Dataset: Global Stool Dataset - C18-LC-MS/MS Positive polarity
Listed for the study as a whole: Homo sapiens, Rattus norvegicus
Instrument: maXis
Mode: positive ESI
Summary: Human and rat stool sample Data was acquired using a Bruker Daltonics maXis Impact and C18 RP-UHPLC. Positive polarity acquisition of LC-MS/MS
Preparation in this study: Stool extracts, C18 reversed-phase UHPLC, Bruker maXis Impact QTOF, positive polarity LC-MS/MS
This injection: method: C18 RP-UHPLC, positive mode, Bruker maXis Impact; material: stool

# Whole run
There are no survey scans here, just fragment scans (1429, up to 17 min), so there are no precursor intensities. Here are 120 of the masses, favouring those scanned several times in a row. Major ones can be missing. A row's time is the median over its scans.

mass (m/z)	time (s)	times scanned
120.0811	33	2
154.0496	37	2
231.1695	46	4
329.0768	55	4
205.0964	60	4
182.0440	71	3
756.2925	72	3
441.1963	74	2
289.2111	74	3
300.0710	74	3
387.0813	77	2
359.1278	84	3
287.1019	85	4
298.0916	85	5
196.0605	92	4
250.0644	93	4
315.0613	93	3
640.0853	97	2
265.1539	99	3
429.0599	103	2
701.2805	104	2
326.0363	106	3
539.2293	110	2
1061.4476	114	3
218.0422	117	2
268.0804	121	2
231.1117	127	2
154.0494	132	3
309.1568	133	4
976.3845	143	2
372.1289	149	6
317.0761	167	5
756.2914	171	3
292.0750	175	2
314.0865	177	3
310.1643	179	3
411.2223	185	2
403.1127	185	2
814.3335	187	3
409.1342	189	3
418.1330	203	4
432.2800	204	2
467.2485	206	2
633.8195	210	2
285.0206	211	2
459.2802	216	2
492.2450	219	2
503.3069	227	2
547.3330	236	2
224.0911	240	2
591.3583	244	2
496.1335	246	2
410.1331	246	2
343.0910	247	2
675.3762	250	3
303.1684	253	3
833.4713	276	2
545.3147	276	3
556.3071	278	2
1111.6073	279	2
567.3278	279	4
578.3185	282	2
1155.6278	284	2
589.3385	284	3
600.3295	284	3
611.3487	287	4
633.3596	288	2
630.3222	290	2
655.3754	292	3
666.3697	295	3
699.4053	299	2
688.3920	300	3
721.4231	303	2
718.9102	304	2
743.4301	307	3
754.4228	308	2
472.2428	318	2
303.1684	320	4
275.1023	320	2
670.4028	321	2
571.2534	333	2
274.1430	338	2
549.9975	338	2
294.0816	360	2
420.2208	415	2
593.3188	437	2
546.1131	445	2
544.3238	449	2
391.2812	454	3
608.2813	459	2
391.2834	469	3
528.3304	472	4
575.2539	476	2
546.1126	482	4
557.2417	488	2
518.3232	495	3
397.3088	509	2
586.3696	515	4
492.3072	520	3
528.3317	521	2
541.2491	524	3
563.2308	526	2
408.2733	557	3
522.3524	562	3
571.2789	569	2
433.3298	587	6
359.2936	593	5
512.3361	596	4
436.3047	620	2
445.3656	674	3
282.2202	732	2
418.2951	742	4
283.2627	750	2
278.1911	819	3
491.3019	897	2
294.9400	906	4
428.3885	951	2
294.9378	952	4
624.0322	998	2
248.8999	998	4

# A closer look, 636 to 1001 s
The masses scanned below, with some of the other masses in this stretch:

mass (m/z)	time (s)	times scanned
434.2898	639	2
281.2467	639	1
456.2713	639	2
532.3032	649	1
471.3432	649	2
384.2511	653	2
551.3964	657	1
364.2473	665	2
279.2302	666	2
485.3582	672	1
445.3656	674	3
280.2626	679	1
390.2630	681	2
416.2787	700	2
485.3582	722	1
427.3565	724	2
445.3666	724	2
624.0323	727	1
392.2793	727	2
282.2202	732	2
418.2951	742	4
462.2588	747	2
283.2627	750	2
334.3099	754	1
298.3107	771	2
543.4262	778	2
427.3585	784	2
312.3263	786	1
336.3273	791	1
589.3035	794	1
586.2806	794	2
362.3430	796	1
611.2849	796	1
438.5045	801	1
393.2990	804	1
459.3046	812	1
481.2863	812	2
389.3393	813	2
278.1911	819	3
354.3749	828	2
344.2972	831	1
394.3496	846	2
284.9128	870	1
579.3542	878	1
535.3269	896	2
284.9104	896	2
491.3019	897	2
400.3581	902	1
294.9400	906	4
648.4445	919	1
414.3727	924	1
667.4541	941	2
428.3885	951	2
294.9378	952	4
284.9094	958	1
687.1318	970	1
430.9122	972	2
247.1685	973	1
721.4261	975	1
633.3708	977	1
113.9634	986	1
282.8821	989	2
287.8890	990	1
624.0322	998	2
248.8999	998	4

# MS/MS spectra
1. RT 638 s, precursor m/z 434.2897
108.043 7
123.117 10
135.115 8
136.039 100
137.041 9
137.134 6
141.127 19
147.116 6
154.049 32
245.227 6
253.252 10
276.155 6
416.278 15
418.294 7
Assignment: Ion formula probably C25H40NO5+. A better scan would help confirm this. Confidence 0.89.
Fragment ions: 108.043 = C6H6NO+; 123.117 = C9H15+; 135.115 = C10H15+; 136.039 = C7H6NO2+; 141.127 = C9H17O+; 147.116 = C11H15+; 154.049 = C7H8NO3+; 245.227 = C18H29+; 253.252 = C17H33O+; 416.278 = C25H38NO4+
Structure candidates, most likely first: 3-Nitrobenzyl 3-oxooctadecanoate, CCCCCCCCCCCCCCCC(=O)CC(=O)OCc1cccc([N+](=O)[O-])c1 as [M+H]+: 0.12; CC(=CCCC(C=O)=CCC(O)C1=CC(=O)OC1O)CCC1=C(C)CCCC1(C)C as [M+NH4]+: 0.06; CC(=CCCC1C=CC(C2=CC(=O)OC2O)OC1O)CCC1=C(C)CCCC1(C)C as [M+NH4]+: 0.05; not listed: 0.77

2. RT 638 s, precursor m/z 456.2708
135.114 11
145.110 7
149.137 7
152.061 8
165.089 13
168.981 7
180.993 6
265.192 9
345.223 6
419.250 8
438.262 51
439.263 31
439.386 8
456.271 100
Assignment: Ion formula probably C25H39NNaO5+. Another ion of the same compound would help confirm this. Confidence 0.88.
Fragment ions: 438.262 = C25H37NNaO4+; 456.271 = C25H39NNaO5+ precursor

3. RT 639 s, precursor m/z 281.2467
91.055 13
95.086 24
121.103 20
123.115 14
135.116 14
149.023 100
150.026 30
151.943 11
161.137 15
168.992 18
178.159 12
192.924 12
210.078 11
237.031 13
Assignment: The ion is C18H33O2+. A better scan would help confirm this. Some main peaks are unassigned, so the spectrum may be mixed.

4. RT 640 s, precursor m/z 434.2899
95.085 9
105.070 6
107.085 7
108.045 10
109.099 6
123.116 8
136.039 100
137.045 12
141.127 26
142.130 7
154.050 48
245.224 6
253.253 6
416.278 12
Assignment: The ion is C25H40NO5+. Confidence 1.00. Class: Benzene and substituted derivatives.
Fragment ions: 95.085 = C7H11+; 105.070 = C8H9+; 107.085 = C8H11+; 108.045 = C6H6NO+; 123.116 = C9H15+; 136.039 = C7H6NO2+; 141.127 = C9H17O+; 154.050 = C7H8NO3+; 245.224 = C18H29+; 253.253 = C17H33O+; 416.278 = C25H38NO4+

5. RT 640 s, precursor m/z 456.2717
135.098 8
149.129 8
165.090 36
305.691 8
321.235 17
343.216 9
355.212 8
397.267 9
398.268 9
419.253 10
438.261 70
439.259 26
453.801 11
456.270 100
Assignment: The ion is C25H39NNaO5+. Another ion of the same compound would help confirm this. Confidence 0.93.
Fragment ions: 165.090 = C10H13O2+; 321.235 = C18H34NaO3+; 397.267 = C24H38NaO3+; 438.261 = C25H37NNaO4+; 456.270 = C25H39NNaO5+ precursor

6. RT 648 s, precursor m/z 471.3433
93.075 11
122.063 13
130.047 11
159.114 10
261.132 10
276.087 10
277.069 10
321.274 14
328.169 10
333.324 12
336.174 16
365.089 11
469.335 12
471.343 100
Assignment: Ion formula probably C30H47O4+. A better scan would help confirm this.

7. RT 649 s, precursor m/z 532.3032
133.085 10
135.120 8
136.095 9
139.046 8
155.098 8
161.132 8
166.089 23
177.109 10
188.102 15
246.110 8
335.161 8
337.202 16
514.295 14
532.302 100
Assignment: Ion formula probably C31H43NNaO5+. Another ion of the same compound would help confirm this. Confidence 0.57.
Fragment ions: 136.095 = C5H14NO3+; 161.132 = C12H17+; 188.102 = C10H15NNaO+; 514.295 = C31H41NNaO4+; 532.302 = C31H43NNaO5+ precursor

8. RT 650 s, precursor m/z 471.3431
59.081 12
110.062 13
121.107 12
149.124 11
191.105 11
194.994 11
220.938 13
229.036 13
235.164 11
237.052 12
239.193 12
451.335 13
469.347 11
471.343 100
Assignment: Ion formula probably C30H47O4+. A better scan would help confirm this. Some main peaks are unassigned, so the spectrum may be mixed.

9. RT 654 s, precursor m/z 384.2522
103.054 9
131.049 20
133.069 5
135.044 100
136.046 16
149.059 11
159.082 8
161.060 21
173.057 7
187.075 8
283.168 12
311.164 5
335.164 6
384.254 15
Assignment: Level 3: C24H33NO3 | [M+H]+ | guineensine or isomer | CC(C)CNC(=O)C=CC=CCCCCCCC=Cc1ccc2c(c1)OCO2 The spectrum does not place double bonds or branches.
Fragment ions: 103.054 = C8H7+; 131.049 = C9H7O+; 135.044 = C8H7O2+; 149.059 = C9H9O2+; 161.060 = C10H9O2+; 187.075 = C12H11O2+; 283.168 = C19H23O2+; 311.164 = C20H23O3+; 384.254 = C24H34NO3+ precursor

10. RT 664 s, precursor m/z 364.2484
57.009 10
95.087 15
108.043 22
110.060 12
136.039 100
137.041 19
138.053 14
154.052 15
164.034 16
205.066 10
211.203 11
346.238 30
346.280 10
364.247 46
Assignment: Ion formula probably C21H34NO4+. Confidence 0.78.
Fragment ions: 95.087 = C7H11+; 108.043 = C6H6NO+; 110.060 = C6H8NO+; 136.039 = C7H6NO2+; 138.053 = C7H8NO2+; 164.034 = C8H6NO3+; 211.203 = C14H27O+; 346.238 = C21H32NO3+; 364.247 = C21H34NO4+ precursor
Structure candidates for C21H33NO4 [M+H]+, most likely first: 2-hydroxy-5-(tetradecanoylamino)benzoic acid, CCCCCCCCCCCCCC(=O)Nc1ccc(O)c(C(=O)O)c1: 0.10; not listed: 0.90

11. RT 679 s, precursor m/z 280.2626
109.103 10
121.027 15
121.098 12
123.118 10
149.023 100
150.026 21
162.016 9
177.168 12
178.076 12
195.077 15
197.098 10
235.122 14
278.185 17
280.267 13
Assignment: Ion formula probably C18H34NO+. A better scan would help confirm this. Some main peaks are unassigned, so the spectrum may be mixed.

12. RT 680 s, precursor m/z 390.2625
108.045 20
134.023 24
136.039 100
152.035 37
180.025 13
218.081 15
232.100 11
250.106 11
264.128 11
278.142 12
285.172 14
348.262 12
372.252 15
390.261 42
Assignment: Ion formula probably C23H36NO4+. Confidence 0.80.
Fragment ions: 108.045 = C6H6NO+; 134.023 = C7H4NO2+; 136.039 = C7H6NO2+; 152.035 = C7H6NO3+; 218.081 = C12H12NO3+; 250.106 = C13H16NO4+; 372.252 = C23H34NO3+; 390.261 = C23H36NO4+ precursor

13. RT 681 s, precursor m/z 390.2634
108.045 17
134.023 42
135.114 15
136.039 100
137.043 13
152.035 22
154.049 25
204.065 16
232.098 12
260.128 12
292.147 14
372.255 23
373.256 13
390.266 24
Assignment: Ion formula probably C23H36NO4+. Confidence 0.87.
Fragment ions: 108.045 = C6H6NO+; 134.023 = C7H4NO2+; 136.039 = C7H6NO2+; 152.035 = C7H6NO3+; 154.049 = C7H8NO3+; 204.065 = C11H10NO3+; 232.098 = C13H14NO3+; 260.128 = C15H18NO3+; 372.255 = C23H34NO3+; 390.266 = C23H36NO4+ precursor

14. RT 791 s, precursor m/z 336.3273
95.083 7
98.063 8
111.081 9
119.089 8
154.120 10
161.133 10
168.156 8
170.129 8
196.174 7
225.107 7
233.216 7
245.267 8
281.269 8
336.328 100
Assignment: Ion formula probably C22H42NO+. A better scan would help confirm this.

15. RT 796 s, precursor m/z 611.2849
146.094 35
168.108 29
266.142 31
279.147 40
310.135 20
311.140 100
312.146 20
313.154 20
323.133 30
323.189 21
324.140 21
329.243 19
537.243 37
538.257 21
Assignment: Ion formula probably C33H40N4NaO6+. A better scan would help confirm this. Confidence 0.72.
Fragment ions: 323.189 = C12H27N4O6+; 538.257 = C32H37NNaO5+

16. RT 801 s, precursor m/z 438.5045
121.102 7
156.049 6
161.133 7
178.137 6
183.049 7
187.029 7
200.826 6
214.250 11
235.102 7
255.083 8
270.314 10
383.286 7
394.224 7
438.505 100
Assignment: Ion formula probably C30H64N+. A better scan would help confirm this.

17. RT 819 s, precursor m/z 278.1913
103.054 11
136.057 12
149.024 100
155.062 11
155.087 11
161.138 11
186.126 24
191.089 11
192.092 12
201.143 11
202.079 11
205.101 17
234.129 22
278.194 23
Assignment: Ion formula probably C20H24N+. A better scan would help confirm this. Some main peaks are unassigned, so the spectrum may be mixed.

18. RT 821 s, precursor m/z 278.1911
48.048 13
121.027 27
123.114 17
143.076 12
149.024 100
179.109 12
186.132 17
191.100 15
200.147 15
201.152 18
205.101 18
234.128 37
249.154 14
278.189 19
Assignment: Ion formula probably C20H24N+. A better scan would help confirm this. Some main peaks are unassigned, so the spectrum may be mixed.

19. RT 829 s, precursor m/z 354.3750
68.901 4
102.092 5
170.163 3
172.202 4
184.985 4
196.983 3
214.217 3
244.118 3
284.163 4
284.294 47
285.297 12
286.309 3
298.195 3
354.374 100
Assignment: Ion formula probably C23H48NO+. Confidence 0.66.
Fragment ions: 102.092 = C5H12NO+; 214.217 = C13H28NO+; 284.294 = C18H38NO+; 286.309 = C18H40NO+; 354.374 = C23H48NO+ precursor

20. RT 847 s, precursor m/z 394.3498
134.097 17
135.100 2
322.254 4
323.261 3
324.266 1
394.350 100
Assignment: Formula candidates: C25H48NS+ 0.17; C28H44N+ 0.14.

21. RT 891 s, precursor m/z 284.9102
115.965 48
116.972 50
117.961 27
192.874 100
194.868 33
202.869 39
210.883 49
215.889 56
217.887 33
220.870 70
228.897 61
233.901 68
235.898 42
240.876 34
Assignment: Likely inorganic or metal-containing ion. Confidence 0.80.

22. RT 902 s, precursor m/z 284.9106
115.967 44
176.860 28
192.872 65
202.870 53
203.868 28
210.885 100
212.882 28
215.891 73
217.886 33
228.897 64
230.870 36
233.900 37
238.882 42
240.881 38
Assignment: Likely inorganic or metal-containing ion. Confidence 0.80.

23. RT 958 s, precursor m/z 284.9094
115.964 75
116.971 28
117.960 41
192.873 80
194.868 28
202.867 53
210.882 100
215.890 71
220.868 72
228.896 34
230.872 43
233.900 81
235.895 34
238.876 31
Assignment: Likely inorganic or metal-containing ion. Confidence 0.80.

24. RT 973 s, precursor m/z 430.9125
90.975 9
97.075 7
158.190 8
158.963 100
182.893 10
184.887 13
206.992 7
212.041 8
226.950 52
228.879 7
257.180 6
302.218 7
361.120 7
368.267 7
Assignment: Likely salt cluster ion. A better scan would help confirm this. Confidence 0.77.

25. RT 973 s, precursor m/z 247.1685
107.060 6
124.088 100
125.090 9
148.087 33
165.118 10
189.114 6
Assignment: Ion formula probably C12H19N6+. A better scan would help confirm this. Confidence 0.73.
Fragment ions: 107.060 = C6H7N2+; 124.088 = C6H10N3+; 148.087 = C8H10N3+; 189.114 = C10H13N4+

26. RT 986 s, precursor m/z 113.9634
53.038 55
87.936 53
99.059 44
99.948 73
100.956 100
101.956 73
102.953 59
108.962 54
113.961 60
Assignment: Likely inorganic or metal-containing ion. A better scan would help confirm this. Confidence 0.70.

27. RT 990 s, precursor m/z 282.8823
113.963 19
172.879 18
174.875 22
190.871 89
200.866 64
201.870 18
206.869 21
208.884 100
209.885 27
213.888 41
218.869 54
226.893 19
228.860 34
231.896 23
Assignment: Likely inorganic or metal-containing ion. A better scan would help confirm this. Confidence 0.78.

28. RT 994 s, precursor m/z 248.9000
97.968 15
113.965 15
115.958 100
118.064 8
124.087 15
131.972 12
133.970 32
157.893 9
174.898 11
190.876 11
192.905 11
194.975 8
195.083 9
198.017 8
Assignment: Likely inorganic or metal-containing ion. A better scan would help confirm this. Confidence 0.78.

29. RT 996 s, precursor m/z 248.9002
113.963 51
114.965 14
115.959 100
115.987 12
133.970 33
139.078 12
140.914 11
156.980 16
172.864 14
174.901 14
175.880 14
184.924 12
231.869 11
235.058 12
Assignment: Likely inorganic or metal-containing ion. A better scan would help confirm this. Confidence 0.78.

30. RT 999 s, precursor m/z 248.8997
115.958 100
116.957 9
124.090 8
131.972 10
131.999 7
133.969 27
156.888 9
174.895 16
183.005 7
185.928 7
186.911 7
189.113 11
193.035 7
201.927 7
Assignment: Likely inorganic or metal-containing ion. A better scan would help confirm this. Confidence 0.78.

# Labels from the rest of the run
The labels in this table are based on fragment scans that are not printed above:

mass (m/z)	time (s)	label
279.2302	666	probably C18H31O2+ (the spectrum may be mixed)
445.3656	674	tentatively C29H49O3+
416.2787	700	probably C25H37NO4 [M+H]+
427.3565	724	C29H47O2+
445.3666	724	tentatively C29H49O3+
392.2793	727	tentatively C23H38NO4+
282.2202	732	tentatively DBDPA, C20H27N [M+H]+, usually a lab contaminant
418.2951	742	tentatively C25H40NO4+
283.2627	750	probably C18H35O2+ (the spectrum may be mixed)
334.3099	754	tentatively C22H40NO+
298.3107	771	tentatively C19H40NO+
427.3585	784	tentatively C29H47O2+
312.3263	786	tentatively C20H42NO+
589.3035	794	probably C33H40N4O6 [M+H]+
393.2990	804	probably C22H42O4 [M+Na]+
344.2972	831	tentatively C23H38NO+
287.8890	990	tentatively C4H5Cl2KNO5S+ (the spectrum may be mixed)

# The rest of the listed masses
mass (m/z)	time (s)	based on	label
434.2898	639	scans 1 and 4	tentatively C25H40NO5+
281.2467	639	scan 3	probably C18H33O2+ (the spectrum may be mixed)
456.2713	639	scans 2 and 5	tentatively C25H39NNaO5+
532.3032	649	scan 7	tentatively C31H43NNaO5+
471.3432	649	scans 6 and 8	tentatively C30H47O4+
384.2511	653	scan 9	tentatively guineensine or an isomer, C24H33NO3 [M+H]+
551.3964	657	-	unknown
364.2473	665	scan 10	tentatively C21H34NO4+
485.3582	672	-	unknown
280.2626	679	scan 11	tentatively C18H34NO+ (the spectrum may be mixed)
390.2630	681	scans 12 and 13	tentatively C23H36NO4+
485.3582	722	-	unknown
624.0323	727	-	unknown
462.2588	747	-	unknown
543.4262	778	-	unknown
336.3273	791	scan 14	tentatively C22H42NO+
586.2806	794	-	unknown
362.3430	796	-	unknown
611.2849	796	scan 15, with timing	probably [M+Na]+ of the molecule that gives 589.3035 (C33H40N4O6)
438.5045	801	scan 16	tentatively C30H64N+
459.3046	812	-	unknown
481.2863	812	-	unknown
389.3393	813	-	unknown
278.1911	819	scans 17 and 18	tentatively C20H24N+ (the spectrum may be mixed)
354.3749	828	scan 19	tentatively C23H48NO+
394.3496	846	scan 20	unknown
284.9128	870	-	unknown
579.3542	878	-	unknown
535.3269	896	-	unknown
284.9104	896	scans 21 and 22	probably an inorganic or metal-containing ion
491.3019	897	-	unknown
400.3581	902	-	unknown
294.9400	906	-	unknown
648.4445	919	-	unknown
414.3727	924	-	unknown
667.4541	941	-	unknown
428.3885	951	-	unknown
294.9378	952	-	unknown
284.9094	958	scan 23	probably an inorganic or metal-containing ion
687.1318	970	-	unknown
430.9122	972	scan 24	probably a salt cluster ion
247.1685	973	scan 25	tentatively C12H19N6+
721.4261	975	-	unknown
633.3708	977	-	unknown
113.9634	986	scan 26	probably an inorganic or metal-containing ion
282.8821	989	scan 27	probably an inorganic or metal-containing ion
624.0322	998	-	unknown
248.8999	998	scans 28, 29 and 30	probably an inorganic or metal-containing ion

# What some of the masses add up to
- At 794 s, 2 masses probably come from one molecule, C33H40N4O6: 589.3035 [M+H]+ and 611.2849 [M+Na]+.